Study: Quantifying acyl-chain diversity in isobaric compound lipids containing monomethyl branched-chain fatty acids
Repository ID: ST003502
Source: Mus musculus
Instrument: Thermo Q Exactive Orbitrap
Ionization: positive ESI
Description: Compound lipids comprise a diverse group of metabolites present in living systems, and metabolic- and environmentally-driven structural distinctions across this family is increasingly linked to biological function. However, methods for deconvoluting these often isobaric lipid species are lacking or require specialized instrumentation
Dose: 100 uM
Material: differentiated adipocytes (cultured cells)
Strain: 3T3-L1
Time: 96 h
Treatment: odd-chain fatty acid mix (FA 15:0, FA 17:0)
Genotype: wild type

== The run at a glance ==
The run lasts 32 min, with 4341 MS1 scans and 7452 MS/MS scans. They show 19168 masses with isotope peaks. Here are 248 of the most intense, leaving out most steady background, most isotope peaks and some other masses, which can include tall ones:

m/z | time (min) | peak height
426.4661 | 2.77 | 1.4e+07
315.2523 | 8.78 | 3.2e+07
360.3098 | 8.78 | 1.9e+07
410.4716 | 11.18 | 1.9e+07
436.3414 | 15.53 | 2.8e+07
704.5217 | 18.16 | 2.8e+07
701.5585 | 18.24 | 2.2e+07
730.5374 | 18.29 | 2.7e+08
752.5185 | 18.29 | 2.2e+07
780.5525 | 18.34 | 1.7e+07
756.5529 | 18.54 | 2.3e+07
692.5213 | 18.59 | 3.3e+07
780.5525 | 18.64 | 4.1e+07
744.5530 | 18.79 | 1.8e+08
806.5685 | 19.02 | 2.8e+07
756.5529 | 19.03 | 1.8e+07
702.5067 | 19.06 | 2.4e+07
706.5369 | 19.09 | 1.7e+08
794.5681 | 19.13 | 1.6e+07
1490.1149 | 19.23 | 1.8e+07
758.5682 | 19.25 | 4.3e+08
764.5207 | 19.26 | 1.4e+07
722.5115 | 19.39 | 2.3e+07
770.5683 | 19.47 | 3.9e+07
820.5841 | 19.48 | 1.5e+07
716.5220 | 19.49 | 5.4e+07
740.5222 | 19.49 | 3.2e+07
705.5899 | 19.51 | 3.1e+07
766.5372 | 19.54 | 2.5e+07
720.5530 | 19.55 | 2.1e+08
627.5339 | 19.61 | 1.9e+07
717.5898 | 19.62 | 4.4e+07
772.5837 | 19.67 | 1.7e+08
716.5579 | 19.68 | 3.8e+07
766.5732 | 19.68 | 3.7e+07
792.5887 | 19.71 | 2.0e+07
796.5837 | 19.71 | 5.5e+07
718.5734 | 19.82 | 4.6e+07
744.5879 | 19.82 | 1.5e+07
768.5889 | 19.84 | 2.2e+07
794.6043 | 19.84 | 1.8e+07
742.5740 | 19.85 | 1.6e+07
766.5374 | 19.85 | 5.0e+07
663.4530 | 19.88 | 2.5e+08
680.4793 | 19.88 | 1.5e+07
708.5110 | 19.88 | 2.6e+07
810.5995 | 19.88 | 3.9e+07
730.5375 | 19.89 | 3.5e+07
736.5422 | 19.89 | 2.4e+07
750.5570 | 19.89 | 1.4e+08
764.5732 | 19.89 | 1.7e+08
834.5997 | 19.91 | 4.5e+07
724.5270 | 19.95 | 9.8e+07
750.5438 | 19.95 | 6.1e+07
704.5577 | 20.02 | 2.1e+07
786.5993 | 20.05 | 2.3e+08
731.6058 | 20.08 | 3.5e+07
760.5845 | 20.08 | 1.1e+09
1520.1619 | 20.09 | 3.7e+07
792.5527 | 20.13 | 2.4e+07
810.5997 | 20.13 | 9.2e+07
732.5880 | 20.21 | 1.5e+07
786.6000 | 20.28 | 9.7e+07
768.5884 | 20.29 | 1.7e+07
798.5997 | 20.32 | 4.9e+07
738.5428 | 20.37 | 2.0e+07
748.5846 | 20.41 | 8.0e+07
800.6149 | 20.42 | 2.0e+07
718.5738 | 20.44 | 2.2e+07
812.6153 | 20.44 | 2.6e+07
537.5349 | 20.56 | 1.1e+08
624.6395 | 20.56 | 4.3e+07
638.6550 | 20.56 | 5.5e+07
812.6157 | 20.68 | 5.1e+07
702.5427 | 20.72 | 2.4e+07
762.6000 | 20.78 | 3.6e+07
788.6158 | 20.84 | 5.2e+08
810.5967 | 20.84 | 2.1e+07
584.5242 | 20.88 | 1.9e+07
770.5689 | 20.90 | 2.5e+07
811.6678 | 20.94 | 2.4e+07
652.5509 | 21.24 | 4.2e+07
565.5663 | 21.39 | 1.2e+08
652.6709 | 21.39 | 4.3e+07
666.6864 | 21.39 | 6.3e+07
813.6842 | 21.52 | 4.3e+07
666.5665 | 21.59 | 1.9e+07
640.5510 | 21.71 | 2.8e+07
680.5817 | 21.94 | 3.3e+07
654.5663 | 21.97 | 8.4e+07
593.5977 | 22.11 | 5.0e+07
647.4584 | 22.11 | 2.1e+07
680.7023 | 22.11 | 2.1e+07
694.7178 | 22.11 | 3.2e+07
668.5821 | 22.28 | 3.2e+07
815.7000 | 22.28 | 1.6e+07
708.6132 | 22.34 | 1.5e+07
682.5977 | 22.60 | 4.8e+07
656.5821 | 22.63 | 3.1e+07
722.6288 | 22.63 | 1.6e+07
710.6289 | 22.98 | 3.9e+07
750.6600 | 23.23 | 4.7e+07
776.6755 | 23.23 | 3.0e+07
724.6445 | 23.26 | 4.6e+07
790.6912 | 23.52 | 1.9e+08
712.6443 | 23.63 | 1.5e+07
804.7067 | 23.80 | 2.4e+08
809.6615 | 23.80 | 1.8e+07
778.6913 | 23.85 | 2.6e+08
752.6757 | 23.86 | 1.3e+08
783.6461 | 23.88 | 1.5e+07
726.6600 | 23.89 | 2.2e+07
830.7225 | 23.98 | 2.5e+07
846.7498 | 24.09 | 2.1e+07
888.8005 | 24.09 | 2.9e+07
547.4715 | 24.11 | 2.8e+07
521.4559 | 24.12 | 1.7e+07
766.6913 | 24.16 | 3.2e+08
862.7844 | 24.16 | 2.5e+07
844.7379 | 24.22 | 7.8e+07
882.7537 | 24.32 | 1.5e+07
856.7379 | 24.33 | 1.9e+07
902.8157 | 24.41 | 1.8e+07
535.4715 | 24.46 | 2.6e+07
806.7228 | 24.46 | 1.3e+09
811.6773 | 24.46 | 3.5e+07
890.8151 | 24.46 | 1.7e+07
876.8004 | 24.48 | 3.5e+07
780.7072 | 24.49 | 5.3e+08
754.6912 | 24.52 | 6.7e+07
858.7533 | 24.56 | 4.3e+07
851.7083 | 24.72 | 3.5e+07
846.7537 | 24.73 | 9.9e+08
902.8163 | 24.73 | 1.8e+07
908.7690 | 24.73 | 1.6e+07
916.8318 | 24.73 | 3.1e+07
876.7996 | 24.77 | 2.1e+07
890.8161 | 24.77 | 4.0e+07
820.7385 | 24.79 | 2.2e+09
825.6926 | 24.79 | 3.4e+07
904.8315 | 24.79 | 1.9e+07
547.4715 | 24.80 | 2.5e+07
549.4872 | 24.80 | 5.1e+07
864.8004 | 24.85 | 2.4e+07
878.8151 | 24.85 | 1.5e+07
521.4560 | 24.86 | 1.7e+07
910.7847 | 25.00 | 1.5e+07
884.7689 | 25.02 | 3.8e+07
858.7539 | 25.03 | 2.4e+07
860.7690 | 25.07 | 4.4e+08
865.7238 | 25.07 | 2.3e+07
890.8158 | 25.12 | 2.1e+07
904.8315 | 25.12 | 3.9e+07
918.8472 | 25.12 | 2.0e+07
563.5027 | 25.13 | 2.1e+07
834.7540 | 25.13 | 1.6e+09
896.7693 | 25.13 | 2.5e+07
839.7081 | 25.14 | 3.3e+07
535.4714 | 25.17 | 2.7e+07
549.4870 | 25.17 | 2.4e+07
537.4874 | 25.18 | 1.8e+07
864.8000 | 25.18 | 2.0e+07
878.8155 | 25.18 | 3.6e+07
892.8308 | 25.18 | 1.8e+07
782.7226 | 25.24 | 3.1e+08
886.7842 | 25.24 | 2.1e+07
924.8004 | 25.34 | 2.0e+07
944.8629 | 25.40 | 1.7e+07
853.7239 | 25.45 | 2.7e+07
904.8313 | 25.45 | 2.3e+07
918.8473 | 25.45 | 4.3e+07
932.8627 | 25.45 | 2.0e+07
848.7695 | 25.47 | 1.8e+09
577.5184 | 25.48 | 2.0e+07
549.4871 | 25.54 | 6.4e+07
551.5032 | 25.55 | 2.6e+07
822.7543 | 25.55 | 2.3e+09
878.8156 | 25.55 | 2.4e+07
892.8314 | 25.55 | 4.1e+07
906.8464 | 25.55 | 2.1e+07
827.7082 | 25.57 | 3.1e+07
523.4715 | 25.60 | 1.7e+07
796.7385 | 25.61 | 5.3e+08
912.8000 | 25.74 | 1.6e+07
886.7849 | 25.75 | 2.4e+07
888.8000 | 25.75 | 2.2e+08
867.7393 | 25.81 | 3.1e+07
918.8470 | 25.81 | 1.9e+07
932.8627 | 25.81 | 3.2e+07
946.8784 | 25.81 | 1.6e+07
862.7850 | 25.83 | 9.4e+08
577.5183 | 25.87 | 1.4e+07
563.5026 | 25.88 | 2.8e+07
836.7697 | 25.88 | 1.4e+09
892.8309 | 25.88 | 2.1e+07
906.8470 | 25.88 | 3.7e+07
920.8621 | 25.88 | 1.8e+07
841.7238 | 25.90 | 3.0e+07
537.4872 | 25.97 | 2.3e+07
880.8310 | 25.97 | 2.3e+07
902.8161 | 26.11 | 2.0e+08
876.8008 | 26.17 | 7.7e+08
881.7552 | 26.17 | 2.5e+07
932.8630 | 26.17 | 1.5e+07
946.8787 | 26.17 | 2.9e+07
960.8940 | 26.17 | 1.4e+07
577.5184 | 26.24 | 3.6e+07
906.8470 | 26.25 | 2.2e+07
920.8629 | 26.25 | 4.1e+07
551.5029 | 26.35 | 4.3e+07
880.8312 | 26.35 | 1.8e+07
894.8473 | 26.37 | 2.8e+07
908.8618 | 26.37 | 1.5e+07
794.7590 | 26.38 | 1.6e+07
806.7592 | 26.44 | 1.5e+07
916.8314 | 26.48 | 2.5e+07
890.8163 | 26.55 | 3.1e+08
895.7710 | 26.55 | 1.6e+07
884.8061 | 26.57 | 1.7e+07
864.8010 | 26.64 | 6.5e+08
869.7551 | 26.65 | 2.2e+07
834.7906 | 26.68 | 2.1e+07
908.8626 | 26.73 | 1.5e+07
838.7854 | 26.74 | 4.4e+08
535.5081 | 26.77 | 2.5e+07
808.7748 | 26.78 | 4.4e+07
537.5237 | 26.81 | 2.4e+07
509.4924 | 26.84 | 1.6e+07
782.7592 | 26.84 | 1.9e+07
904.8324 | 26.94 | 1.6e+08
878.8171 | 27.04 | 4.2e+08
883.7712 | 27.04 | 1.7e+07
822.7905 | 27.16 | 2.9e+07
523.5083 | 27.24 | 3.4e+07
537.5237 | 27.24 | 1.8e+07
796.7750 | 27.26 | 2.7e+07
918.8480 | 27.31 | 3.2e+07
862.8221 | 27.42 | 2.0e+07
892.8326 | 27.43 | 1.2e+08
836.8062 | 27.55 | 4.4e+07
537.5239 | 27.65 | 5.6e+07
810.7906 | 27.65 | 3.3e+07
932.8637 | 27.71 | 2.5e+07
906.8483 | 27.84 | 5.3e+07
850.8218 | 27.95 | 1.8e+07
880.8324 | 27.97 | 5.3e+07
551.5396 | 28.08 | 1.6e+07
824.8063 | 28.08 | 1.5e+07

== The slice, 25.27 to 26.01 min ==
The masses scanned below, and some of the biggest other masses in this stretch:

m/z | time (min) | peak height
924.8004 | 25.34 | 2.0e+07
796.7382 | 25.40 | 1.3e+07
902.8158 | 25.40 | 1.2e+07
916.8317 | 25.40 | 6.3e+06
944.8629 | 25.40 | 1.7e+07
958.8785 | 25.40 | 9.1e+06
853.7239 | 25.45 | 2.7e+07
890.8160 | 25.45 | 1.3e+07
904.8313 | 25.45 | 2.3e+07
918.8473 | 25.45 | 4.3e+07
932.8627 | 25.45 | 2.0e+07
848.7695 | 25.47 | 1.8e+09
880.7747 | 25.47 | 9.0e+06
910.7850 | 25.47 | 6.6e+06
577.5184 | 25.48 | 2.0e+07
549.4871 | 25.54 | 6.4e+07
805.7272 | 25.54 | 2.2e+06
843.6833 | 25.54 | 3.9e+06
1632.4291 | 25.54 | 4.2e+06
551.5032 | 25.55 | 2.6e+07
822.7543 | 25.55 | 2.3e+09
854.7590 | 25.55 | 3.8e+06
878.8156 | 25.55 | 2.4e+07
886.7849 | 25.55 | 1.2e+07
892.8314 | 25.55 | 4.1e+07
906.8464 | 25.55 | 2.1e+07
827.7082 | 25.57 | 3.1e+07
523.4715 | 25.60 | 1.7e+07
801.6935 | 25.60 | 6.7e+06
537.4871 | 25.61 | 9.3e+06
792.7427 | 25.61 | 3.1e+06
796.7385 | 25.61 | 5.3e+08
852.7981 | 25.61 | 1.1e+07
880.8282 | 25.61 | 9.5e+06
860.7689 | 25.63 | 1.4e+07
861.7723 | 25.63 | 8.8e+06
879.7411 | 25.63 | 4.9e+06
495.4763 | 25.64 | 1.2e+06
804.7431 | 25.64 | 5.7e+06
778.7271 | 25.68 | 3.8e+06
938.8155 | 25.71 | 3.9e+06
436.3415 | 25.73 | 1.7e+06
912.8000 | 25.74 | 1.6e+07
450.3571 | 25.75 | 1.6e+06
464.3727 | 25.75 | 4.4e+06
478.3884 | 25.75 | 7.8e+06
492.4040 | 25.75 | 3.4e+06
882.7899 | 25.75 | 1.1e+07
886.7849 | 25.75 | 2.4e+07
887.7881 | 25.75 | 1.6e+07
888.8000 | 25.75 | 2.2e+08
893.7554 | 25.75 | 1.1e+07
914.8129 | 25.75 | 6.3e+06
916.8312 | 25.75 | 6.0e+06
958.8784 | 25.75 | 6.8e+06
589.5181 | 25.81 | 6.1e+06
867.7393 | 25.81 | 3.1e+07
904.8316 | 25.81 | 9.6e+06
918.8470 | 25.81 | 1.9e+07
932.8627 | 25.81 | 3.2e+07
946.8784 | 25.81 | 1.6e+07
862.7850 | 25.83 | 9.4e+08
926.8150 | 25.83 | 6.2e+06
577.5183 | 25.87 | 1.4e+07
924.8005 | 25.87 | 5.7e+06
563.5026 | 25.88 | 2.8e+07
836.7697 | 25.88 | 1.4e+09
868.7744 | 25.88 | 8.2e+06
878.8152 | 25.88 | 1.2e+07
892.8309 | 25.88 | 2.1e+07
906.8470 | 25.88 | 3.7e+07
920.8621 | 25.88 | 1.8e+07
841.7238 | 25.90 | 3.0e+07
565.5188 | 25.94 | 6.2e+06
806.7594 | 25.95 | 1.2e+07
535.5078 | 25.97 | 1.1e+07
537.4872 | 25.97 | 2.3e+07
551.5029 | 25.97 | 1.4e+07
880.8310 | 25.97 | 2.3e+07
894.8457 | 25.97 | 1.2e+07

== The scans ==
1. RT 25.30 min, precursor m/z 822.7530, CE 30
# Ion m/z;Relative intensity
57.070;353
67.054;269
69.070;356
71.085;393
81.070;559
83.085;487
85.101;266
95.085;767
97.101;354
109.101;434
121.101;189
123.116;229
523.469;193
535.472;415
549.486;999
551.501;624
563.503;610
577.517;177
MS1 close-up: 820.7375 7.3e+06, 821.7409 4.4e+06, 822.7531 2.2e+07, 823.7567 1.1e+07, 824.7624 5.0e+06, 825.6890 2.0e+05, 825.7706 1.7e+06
triacylglycerol; TG 48:1; C51H96O6; [M+NH4]+.
Peak formulas, by exact mass:
  57.070 C4H9+
  67.054 C5H7+
  69.070 C5H9+
  71.085 C5H11+
  81.070 C6H9+
  83.085 C6H11+
  85.101 C6H13+
  95.085 C7H11+
  97.101 C7H13+
  109.101 C8H13+
  121.101 C9H13+
  123.116 C9H15+
  523.469 C33H63O4+
  535.472 C34H63O4+
  549.486 C35H65O4+
  551.501 C35H67O4+
  563.503 C36H67O4+
  577.517 C37H69O4+

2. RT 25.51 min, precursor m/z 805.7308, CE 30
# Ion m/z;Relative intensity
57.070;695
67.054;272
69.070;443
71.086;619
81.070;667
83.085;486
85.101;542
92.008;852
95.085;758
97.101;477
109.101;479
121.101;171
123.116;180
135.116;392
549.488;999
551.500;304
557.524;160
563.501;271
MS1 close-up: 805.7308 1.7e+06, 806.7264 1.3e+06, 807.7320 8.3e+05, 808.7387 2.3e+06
This mass peaks at the same time as that of scan 1, and the two masses fit one molecule, C51H96O6, as [M+NH4]+ there and [M+H]+ here. That would make the ion C51H97O6+.
Peak formulas, by exact mass:
  57.070 C4H9+
  67.054 C5H7+
  69.070 C5H9+
  71.086 C5H11+
  81.070 C6H9+
  83.085 C6H11+
  85.101 C6H13+
  95.085 C7H11+
  97.101 C7H13+
  109.101 C8H13+
  121.101 C9H13+
  123.116 C9H15+
  135.116 C10H15+
  549.488 C35H65O4+
  563.501 C36H67O4+

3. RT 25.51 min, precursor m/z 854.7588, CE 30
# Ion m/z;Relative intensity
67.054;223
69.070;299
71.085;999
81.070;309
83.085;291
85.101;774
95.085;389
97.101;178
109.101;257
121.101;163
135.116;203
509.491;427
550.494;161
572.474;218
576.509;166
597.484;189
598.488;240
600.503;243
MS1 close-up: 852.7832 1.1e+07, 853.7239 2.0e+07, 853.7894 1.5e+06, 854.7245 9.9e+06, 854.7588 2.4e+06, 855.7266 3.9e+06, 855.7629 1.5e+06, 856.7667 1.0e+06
Best ion formula, uncertain: C55H100NO5+. The spectrum may be mixed.
Peak formulas, by exact mass:
  67.054 C5H7+
  69.070 C5H9+
  71.085 C5H11+
  81.070 C6H9+
  83.085 C6H11+
  85.101 C6H13+
  95.085 C7H11+
  97.101 C7H13+
  109.101 C8H13+
  121.101 C9H13+
  135.116 C10H15+
  509.491 C33H65O3+
  576.509 C37H68O4+•
  597.484 C39H65O4+

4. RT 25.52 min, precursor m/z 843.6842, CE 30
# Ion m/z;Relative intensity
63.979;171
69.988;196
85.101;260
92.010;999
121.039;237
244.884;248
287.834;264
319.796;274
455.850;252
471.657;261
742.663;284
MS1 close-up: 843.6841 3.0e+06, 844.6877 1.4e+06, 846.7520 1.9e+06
This mass peaks at the same time as that of scan 1, and together they fit one molecule, C51H96O6, as [M+NH4]+ there and [M+K]+ here. That would make the ion C51H96KO6+.

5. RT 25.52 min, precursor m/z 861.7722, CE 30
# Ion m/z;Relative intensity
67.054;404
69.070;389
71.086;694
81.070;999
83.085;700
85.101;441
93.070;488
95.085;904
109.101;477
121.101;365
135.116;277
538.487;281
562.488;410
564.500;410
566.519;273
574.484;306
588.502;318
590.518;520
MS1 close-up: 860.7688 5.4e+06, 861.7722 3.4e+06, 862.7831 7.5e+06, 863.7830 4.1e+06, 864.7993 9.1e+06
Best ion formula, uncertain: C54H102NO6+.

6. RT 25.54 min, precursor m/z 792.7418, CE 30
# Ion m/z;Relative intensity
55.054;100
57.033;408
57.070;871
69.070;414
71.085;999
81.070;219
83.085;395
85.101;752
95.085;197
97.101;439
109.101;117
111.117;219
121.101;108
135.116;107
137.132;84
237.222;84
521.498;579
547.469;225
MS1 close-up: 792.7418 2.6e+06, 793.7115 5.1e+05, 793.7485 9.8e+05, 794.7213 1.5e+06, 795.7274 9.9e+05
Likely formula C50H94O5 ([M+NH4]+, ion C50H98NO5+). (p = 0.97). Likely class: Glycerolipids.
Peak formulas, by exact mass:
  55.054 C4H7+
  57.033 C3H5O+
  57.070 C4H9+
  69.070 C5H9+
  71.085 C5H11+
  81.070 C6H9+
  83.085 C6H11+
  85.101 C6H13+
  95.085 C7H11+
  97.101 C7H13+
  109.101 C8H13+
  111.117 C8H15+
  121.101 C9H13+
  135.116 C10H15+
  137.132 C10H17+

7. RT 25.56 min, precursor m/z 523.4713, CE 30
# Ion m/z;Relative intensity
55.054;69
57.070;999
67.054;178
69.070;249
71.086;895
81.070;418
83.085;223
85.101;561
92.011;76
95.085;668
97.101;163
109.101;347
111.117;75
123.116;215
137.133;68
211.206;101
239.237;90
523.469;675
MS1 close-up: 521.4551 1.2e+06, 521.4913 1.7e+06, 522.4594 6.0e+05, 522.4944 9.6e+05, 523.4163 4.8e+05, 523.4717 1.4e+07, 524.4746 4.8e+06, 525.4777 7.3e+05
Ion formula C33H63O4+; adduct and structure open. (p = 1.00). Likely class: Glycerolipids.
Peak formulas, by exact mass:
  55.054 C4H7+
  57.070 C4H9+
  67.054 C5H7+
  69.070 C5H9+
  71.086 C5H11+
  81.070 C6H9+
  83.085 C6H11+
  85.101 C6H13+
  95.085 C7H11+
  97.101 C7H13+
  109.101 C8H13+
  111.117 C8H15+
  123.116 C9H15+
  137.133 C10H17+
  211.206 C14H27O+
  239.237 C16H31O+
  523.469 precursor

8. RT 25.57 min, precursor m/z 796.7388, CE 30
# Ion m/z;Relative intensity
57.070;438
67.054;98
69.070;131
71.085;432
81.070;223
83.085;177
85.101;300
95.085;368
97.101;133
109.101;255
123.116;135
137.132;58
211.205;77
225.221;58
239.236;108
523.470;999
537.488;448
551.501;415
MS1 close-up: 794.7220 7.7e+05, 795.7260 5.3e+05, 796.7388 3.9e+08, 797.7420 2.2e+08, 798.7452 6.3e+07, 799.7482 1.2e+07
triacylglycerol; TG 46:0; C49H94O6; [M+NH4]+.
Peak formulas, by exact mass:
  57.070 C4H9+
  67.054 C5H7+
  69.070 C5H9+
  71.085 C5H11+
  81.070 C6H9+
  83.085 C6H11+
  85.101 C6H13+
  95.085 C7H11+
  97.101 C7H13+
  109.101 C8H13+
  123.116 C9H15+
  137.132 C10H17+
  211.205 C14H27O+
  225.221 C15H29O+
  239.236 C16H31O+
  523.470 C33H63O4+
  537.488 C34H65O4+
  551.501 C35H67O4+

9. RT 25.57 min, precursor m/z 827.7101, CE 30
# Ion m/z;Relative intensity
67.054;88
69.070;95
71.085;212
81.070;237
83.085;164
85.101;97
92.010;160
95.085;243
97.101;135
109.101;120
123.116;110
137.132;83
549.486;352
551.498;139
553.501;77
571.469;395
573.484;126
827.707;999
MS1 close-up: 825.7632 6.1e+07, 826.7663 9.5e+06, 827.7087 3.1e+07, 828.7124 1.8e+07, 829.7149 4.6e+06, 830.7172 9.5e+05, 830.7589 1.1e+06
This mass peaks at the same time as that of scan 1, and the two masses fit one molecule, C51H96O6, as [M+NH4]+ there and [M+Na]+ here. That would make the ion C51H96NaO6+.
Peak formulas, by exact mass:
  67.054 C5H7+
  69.070 C5H9+
  71.085 C5H11+
  81.070 C6H9+
  83.085 C6H11+
  85.101 C6H13+
  95.085 C7H11+
  97.101 C7H13+
  109.101 C8H13+
  123.116 C9H15+
  137.132 C10H17+
  549.486 C35H65O4+
  551.498 C33H68NaO4+
  571.469 C35H64NaO4+
  573.484 C35H66NaO4+
  827.707 precursor

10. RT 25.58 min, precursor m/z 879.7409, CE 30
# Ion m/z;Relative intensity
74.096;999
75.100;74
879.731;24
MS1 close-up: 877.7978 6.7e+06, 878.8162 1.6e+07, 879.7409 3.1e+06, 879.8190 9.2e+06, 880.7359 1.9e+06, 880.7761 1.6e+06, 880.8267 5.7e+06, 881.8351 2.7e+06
Ion formula C55H100NaO6+; adduct and structure open. A better scan would help confirm this. Much of the strong signal is not assigned to this ion. The spectrum may be mixed.

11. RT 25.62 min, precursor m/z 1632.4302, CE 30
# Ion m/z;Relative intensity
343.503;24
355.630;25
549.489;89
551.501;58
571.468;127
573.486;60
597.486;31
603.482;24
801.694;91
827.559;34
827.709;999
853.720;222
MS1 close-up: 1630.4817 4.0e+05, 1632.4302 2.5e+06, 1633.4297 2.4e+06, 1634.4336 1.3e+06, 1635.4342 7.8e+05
This mass peaks at the same time as that of scan 1, and together they fit one molecule, C51H96O6, as [M+NH4]+ there and [2M+Na]+ here. The ion is then C102H192NaO12+.

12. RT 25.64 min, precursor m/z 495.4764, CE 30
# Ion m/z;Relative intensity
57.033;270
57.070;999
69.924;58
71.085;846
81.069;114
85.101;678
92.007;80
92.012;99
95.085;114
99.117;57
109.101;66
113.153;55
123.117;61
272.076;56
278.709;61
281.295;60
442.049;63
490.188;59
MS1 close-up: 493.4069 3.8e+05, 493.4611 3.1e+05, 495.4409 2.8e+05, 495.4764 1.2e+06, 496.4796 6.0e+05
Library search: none. Candidate ion formulas, none certain: C32H63O3+, score 0.86. Top candidate: [M+H]+ of C32H62O3. If C32H63O3+: peaks explained: 123.117 C9H15+, 109.101 C8H13+, 99.117 C7H15+, 95.085 C7H11+, 85.101 C6H13+, 81.069 C6H9+, 71.085 C5H11+, 57.070 C4H9+, 57.033 C3H5O+.

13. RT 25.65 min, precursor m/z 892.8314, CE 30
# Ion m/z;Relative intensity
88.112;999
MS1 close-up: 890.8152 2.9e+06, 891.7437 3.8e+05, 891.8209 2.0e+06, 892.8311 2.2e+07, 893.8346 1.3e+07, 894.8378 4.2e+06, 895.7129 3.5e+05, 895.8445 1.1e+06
Best ion formula, uncertain: C56H110NO6+. (p = 0.81).
Peak formulas, by exact mass:
  88.112 C5H14N+

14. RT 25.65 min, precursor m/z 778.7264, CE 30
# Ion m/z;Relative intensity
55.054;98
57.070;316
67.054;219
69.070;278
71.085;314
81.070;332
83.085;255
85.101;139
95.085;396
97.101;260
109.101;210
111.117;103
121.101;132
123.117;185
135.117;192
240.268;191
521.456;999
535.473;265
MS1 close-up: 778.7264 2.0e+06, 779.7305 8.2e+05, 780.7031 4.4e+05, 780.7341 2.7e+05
Likely formula C49H92O5 ([M+NH4]+, ion C49H96NO5+). (p = 0.82). Likely class: Glycerolipids.
Peak formulas, by exact mass:
  55.054 C4H7+
  57.070 C4H9+
  67.054 C5H7+
  69.070 C5H9+
  71.085 C5H11+
  81.070 C6H9+
  83.085 C6H11+
  85.101 C6H13+
  95.085 C7H11+
  97.101 C7H13+
  109.101 C8H13+
  111.117 C8H15+
  121.101 C9H13+
  123.117 C9H15+
  135.117 C10H15+
  240.268 C16H34N+
  521.456 C33H61O4+

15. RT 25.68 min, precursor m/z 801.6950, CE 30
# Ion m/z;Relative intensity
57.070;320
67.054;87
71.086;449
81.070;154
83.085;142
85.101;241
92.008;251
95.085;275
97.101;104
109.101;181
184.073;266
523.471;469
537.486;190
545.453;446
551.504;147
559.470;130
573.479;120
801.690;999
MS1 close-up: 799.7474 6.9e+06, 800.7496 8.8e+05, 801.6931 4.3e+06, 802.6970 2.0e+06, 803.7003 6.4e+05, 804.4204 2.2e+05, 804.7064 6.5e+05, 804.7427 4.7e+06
Elutes with scan 8, and together they fit one molecule, C49H94O6, as [M+NH4]+ there and [M+Na]+ here. Going by this scan only: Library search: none. Formula: undetermined. By mass alone: 109.101 C8H13+, 97.101 C7H13+, 95.085 C7H11+, 85.101 C6H13+, 83.085 C6H11+, 81.070 C6H9+, 71.086 C5H11+, 67.054 C5H7+, 57.070 C4H9+.

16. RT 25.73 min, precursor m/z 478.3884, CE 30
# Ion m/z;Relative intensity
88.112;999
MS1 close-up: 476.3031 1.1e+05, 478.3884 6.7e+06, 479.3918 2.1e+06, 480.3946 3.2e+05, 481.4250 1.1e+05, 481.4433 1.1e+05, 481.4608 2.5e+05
Ion formula C29H52NO4+; adduct and structure open. (p = 0.90). Likely class: Steroids and steroid derivatives. A better scan would help confirm this.
Peak formulas, by exact mass:
  88.112 C5H14N+

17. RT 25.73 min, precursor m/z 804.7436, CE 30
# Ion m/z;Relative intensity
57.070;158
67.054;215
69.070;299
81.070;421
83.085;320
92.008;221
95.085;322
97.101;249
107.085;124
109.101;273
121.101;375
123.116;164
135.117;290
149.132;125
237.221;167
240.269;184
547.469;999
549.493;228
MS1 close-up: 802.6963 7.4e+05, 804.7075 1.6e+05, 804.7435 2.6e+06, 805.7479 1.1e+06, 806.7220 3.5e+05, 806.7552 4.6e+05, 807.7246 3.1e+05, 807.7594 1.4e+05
Best ion formula, uncertain: C51H98NO5+.
Peak formulas, by exact mass:
  57.070 C4H9+
  67.054 C5H7+
  69.070 C5H9+
  81.070 C6H9+
  83.085 C6H11+
  95.085 C7H11+
  97.101 C7H13+
  107.085 C8H11+
  109.101 C8H13+
  121.101 C9H13+
  123.116 C9H15+
  135.117 C10H15+
  149.132 C11H17+
  237.221 C16H29O+
  240.269 C16H34N+
  547.469 C35H63O4+

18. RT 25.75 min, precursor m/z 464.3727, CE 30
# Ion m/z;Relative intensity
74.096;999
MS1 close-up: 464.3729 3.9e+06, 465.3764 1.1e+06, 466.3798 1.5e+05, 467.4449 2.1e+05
Best ion formula, uncertain: C28H50NO4+. (p = 0.78).
Peak formulas, by exact mass:
  74.096 C4H12N+

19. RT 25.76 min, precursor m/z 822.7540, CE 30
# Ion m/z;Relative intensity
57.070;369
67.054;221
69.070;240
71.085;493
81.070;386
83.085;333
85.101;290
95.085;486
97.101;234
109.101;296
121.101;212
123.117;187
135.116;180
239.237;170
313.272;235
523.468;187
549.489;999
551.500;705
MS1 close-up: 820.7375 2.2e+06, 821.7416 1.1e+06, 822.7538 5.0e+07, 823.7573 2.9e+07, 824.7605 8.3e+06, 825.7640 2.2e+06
Level 3: TG 48:1 | C51H96O6 | [M+NH4]+.
Peak formulas, by exact mass:
  57.070 C4H9+
  67.054 C5H7+
  69.070 C5H9+
  71.085 C5H11+
  81.070 C6H9+
  83.085 C6H11+
  85.101 C6H13+
  95.085 C7H11+
  97.101 C7H13+
  109.101 C8H13+
  121.101 C9H13+
  123.117 C9H15+
  135.116 C10H15+
  239.237 C16H31O+
  551.500 C35H67O4+

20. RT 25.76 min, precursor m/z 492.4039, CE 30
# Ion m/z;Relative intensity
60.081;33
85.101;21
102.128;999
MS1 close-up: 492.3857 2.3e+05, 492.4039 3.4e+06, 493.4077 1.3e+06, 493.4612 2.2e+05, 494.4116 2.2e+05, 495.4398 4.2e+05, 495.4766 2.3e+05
Best ion formula, uncertain: C30H54NO4+. (p = 0.81)

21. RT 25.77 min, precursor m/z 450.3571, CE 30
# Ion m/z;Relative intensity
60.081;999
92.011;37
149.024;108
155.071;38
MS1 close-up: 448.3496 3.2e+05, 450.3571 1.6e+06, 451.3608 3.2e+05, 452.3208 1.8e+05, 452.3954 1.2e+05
Ion formula C27H48NO4+; adduct and structure open. A better scan would help confirm this. (p = 0.95).
Peak formulas, by exact mass:
  60.081 C3H10N+
  149.024 C8H5O3+

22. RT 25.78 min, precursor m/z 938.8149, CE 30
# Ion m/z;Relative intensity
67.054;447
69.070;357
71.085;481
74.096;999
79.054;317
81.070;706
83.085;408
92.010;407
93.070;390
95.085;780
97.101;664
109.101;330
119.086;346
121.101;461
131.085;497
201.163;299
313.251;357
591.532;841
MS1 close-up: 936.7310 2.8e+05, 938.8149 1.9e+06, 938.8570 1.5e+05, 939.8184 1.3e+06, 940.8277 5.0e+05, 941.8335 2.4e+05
Ion formula C60H108NO6+; adduct and structure open. (p = 0.93). Likely class: Glycerolipids.
Peak formulas, by exact mass:
  67.054 C5H7+
  69.070 C5H9+
  71.085 C5H11+
  79.054 C6H7+
  81.070 C6H9+
  83.085 C6H11+
  93.070 C7H9+
  95.085 C7H11+
  97.101 C7H13+
  109.101 C8H13+
  119.086 C9H11+
  121.101 C9H13+
  131.085 C10H11+
  201.163 C15H21+
  313.251 C22H33O+
  591.532 C38H71O4+

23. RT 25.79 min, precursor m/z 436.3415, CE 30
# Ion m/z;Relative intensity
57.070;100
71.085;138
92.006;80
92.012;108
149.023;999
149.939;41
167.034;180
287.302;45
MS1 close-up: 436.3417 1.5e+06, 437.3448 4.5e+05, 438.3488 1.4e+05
Likely formula C26H42O4 ([M+NH4]+, ion C26H46NO4+). (p = 0.91). Likely class: Benzene and substituted derivatives.
Chance of each structure for C26H42O4 [M+NH4]+:
  Dinonyl phthalate, CCCCCCCCCOC(=O)c1ccccc1C(=O)OCCCCCCCCC (0.11)
  Octyl decyl phthalate, CCCCCCCCCCOC(=O)c1ccccc1C(=O)OCCCCCCCC (0.05)
  1-O-heptyl 2-O-undecyl benzene-1,2-dicarboxylate, CCCCCCCCCCCOC(=O)c1ccccc1C(=O)OCCCCCCC (0.04)
  bis(2-ethylheptyl) benzene-1,2-dicarboxylate, CCCCCC(CC)COC(=O)c1ccccc1C(=O)OCC(CC)CCCCC (0.03)
  not listed (0.77)
Peak formulas, by exact mass:
  57.070 C4H9+
  71.085 C5H11+
  149.023 C8H5O3+
  167.034 C8H7O4+

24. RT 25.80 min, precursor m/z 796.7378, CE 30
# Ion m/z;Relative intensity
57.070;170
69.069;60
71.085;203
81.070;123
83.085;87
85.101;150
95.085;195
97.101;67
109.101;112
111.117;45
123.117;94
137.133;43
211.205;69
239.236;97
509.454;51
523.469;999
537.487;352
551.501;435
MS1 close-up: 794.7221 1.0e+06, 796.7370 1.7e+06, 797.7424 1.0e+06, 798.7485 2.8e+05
Lipid: TG 46:0 (C49H94O6, [M+NH4]+). Sum composition; the individual chains are not resolved.
Peak formulas, by exact mass:
  57.070 C4H9+
  69.069 C5H9+
  71.085 C5H11+
  81.070 C6H9+
  83.085 C6H11+
  85.101 C6H13+
  95.085 C7H11+
  97.101 C7H13+
  109.101 C8H13+
  111.117 C8H15+
  123.117 C9H15+
  137.133 C10H17+
  211.205 C14H27O+
  239.236 C16H31O+
  509.454 C32H61O4+
  523.469 C33H63O4+
  537.487 C34H65O4+
  551.501 C35H67O4+

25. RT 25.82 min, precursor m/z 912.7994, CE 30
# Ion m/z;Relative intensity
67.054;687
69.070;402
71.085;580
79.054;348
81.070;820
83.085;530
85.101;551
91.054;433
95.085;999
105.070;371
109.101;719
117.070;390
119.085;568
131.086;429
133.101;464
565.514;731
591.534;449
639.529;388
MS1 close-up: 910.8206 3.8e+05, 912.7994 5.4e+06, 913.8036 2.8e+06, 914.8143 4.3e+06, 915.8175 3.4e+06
Ion formula C58H106NO6+; adduct and structure open. (p = 0.99). Likely class: Glycerolipids.
Peak formulas, by exact mass:
  67.054 C5H7+
  69.070 C5H9+
  71.085 C5H11+
  79.054 C6H7+
  81.070 C6H9+
  83.085 C6H11+
  85.101 C6H13+
  91.054 C7H7+
  95.085 C7H11+
  105.070 C8H9+
  109.101 C8H13+
  117.070 C9H9+
  119.085 C9H11+
  131.086 C10H11+
  133.101 C10H13+
  591.534 C38H71O4+

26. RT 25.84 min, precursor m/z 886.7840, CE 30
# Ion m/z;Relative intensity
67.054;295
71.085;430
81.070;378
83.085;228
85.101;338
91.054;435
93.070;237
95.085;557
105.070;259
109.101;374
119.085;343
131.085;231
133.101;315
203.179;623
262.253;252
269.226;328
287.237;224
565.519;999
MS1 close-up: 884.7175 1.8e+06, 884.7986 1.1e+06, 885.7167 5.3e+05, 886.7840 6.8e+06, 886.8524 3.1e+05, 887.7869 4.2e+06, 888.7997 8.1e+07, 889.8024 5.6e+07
Ion formula C56H104NO6+; adduct and structure open. (p = 0.98). Likely class: Glycerolipids.
Peak formulas, by exact mass:
  67.054 C5H7+
  71.085 C5H11+
  81.070 C6H9+
  83.085 C6H11+
  85.101 C6H13+
  91.054 C7H7+
  93.070 C7H9+
  95.085 C7H11+
  105.070 C8H9+
  109.101 C8H13+
  119.085 C9H11+
  131.085 C10H11+
  133.101 C10H13+
  203.179 C15H23+
  262.253 C18H32N+
  269.226 C20H29+
  287.237 C20H31O+
  565.519 C36H69O4+

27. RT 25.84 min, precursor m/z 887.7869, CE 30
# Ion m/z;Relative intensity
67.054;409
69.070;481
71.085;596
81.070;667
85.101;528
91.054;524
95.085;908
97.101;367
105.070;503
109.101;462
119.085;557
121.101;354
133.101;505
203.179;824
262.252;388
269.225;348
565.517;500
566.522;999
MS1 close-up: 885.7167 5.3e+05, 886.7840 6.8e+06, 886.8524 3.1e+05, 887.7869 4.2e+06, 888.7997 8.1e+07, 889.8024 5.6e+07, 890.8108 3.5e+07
Ion formula C56H104NO6+; adduct and structure open. (p = 0.91) Likely class: Glycerolipids. The selected precursor is its M+1 isotope peak.

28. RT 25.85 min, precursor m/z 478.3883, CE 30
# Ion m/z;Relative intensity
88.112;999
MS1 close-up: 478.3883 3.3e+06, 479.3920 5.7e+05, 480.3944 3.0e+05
Best ion formula, uncertain: C29H52NO4+. (p = 0.90). Likely class: Steroids and steroid derivatives. A better scan would help confirm this.
Peak formulas, by exact mass:
  88.112 C5H14N+

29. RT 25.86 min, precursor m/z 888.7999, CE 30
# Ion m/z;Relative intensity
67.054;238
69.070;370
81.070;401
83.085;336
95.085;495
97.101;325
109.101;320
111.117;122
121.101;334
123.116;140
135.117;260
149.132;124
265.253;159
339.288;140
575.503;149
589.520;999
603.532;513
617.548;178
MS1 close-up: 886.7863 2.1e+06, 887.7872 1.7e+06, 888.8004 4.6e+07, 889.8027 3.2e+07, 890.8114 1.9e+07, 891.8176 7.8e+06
Lipid: TG 53:3 (C56H102O6, [M+NH4]+).
Peak formulas, by exact mass:
  67.054 C5H7+
  69.070 C5H9+
  81.070 C6H9+
  83.085 C6H11+
  95.085 C7H11+
  97.101 C7H13+
  109.101 C8H13+
  111.117 C8H15+
  121.101 C9H13+
  123.116 C9H15+
  135.117 C10H15+
  149.132 C11H17+
  265.253 C18H33O+
  339.288 C21H39O3+
  575.503 C37H67O4+
  603.532 C39H71O4+
  617.548 C40H73O4+

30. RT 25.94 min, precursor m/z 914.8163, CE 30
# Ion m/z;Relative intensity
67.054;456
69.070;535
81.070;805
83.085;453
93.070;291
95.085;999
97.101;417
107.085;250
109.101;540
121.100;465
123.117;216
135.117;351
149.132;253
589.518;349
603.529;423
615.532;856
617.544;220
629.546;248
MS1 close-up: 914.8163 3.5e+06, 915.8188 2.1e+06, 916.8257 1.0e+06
Best ion formula, uncertain: C58H108NO6+.
Peak formulas, by exact mass:
  67.054 C5H7+
  69.070 C5H9+
  81.070 C6H9+
  83.085 C6H11+
  93.070 C7H9+
  95.085 C7H11+
  97.101 C7H13+
  107.085 C8H11+
  109.101 C8H13+
  121.100 C9H13+
  123.117 C9H15+
  135.117 C10H15+
  149.132 C11H17+
  589.518 C38H69O4+
  615.532 C40H71O4+

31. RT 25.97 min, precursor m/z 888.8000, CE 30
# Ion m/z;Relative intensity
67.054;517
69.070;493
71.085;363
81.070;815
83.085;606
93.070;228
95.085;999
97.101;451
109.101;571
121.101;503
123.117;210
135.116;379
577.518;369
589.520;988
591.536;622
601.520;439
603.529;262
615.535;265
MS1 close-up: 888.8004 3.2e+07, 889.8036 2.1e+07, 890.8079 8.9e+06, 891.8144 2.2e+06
Lipid: TG 53:3 (C56H102O6, [M+NH4]+).
Peak formulas, by exact mass:
  67.054 C5H7+
  69.070 C5H9+
  71.085 C5H11+
  81.070 C6H9+
  83.085 C6H11+
  93.070 C7H9+
  95.085 C7H11+
  97.101 C7H13+
  109.101 C8H13+
  121.101 C9H13+
  123.117 C9H15+
  135.116 C10H15+
  577.518 C37H69O4+
  601.520 C39H69O4+
  615.535 C40H71O4+

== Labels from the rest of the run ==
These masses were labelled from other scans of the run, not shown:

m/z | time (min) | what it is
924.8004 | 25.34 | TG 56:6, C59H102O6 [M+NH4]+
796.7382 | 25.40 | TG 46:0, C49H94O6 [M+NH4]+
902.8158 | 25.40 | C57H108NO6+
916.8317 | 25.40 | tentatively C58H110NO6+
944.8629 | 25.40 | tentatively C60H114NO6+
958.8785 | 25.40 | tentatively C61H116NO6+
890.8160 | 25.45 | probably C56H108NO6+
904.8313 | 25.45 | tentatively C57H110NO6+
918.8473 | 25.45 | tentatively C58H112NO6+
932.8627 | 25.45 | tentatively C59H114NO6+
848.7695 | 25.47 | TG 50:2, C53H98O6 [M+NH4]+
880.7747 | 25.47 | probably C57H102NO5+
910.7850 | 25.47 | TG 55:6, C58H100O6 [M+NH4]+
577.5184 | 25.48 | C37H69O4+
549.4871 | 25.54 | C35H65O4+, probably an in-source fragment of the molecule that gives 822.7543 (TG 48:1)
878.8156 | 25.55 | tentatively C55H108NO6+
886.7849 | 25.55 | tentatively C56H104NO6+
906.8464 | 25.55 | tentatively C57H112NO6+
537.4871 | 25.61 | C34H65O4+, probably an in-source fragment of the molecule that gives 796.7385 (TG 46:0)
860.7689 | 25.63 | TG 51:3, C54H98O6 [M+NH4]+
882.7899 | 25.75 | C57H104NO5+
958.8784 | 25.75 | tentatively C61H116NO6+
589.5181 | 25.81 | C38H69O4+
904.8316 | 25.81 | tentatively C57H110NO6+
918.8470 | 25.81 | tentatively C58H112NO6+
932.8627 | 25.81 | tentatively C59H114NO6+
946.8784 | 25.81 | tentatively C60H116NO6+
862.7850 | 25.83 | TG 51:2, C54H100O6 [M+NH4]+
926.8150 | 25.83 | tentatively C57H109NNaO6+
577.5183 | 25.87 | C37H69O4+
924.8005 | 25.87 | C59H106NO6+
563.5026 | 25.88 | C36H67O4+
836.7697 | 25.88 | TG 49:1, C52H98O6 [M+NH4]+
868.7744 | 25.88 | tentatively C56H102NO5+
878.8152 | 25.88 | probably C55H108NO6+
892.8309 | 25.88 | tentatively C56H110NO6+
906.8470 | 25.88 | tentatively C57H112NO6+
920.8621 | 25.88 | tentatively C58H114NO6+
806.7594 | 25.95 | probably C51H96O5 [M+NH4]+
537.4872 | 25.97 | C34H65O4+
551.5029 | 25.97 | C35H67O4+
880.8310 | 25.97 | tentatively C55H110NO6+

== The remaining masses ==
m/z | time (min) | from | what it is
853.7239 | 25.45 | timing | probably [M+Na]+ of the molecule that gives 848.7695 (TG 50:2)
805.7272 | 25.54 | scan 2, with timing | probably [M+H]+ of the molecule that gives 822.7543 (TG 48:1)
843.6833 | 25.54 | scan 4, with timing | probably [M+K]+ of the molecule that gives 822.7543 (TG 48:1)
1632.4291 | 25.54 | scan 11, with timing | probably [2M+Na]+ of the molecule that gives 822.7543 (TG 48:1)
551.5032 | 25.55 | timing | probably an in-source fragment of the molecule that gives 822.7543 (TG 48:1)
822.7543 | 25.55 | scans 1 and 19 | TG 48:1, C51H96O6 [M+NH4]+
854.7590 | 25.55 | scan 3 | tentatively C55H100NO5+ (the spectrum may be mixed)
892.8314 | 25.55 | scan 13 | tentatively C56H110NO6+
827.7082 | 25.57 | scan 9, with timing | probably [M+Na]+ of the molecule that gives 822.7543 (TG 48:1)
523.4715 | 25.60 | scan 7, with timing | C33H63O4+, probably an in-source fragment of the molecule that gives 796.7385 (TG 46:0)
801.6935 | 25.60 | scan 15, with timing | probably [M+Na]+ of the molecule that gives 796.7385 (TG 46:0)
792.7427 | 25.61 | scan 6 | probably C50H94O5 [M+NH4]+
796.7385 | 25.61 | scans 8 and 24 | TG 46:0, C49H94O6 [M+NH4]+
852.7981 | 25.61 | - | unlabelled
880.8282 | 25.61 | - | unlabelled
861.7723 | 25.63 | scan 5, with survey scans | probably an isotope peak of 860.7689
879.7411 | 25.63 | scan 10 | probably C55H100NaO6+ (the spectrum may be mixed)
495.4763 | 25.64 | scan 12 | unlabelled
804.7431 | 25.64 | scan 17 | tentatively C51H98NO5+
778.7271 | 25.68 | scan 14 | probably C49H92O5 [M+NH4]+
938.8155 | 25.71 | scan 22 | C60H108NO6+
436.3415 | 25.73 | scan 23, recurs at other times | probably C26H42O4 [M+NH4]+ (perhaps background, or a peak's tail)
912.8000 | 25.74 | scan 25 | C58H106NO6+
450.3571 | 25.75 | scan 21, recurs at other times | probably C27H48NO4+ (perhaps background, or a peak's tail)
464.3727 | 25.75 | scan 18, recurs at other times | tentatively C28H50NO4+ (perhaps background, or a peak's tail)
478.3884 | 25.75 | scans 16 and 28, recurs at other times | probably C29H52NO4+ (perhaps background, or a peak's tail)
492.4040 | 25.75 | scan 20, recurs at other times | tentatively C30H54NO4+ (perhaps background, or a peak's tail)
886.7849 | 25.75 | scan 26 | C56H104NO6+
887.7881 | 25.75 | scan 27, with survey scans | probably an isotope peak of 886.7849
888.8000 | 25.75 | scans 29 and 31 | TG 53:3, C56H102O6 [M+NH4]+
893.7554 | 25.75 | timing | probably [M+Na]+ of the molecule that gives 888.8000 (TG 53:3)
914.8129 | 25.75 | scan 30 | tentatively C58H108NO6+
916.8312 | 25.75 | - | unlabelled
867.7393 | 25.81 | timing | probably [M+Na]+ of the molecule that gives 862.7850 (TG 51:2)
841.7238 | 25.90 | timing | probably [M+Na]+ of the molecule that gives 836.7697 (TG 49:1)
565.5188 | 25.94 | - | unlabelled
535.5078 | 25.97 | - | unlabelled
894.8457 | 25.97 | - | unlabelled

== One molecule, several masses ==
- At 25.47 min, 2 masses probably come from one molecule, TG 50:2 (C53H98O6): 848.7695 [M+NH4]+ and 853.7239 [M+Na]+.
- At 25.55 min, 7 masses probably come from one molecule, TG 48:1 (C51H96O6): 822.7543 [M+NH4]+, 805.7272 [M+H]+, 827.7082 [M+Na]+, 843.6833 [M+K]+, 1632.4291 [2M+Na]+, 549.4871 fragment and 551.5032 fragment.
- At 25.61 min, 4 masses probably come from one molecule, TG 46:0 (C49H94O6): 796.7385 [M+NH4]+, 801.6935 [M+Na]+, 523.4715 fragment and 537.4871 fragment.
- At 25.75 min, 2 masses probably come from one molecule, TG 53:3 (C56H102O6): 888.8000 [M+NH4]+ and 893.7554 [M+Na]+.
- At 25.83 min, 2 masses probably come from one molecule, TG 51:2 (C54H100O6): 862.7850 [M+NH4]+ and 867.7393 [M+Na]+.
- At 25.88 min, 2 masses probably come from one molecule, TG 49:1 (C52H98O6): 836.7697 [M+NH4]+ and 841.7238 [M+Na]+.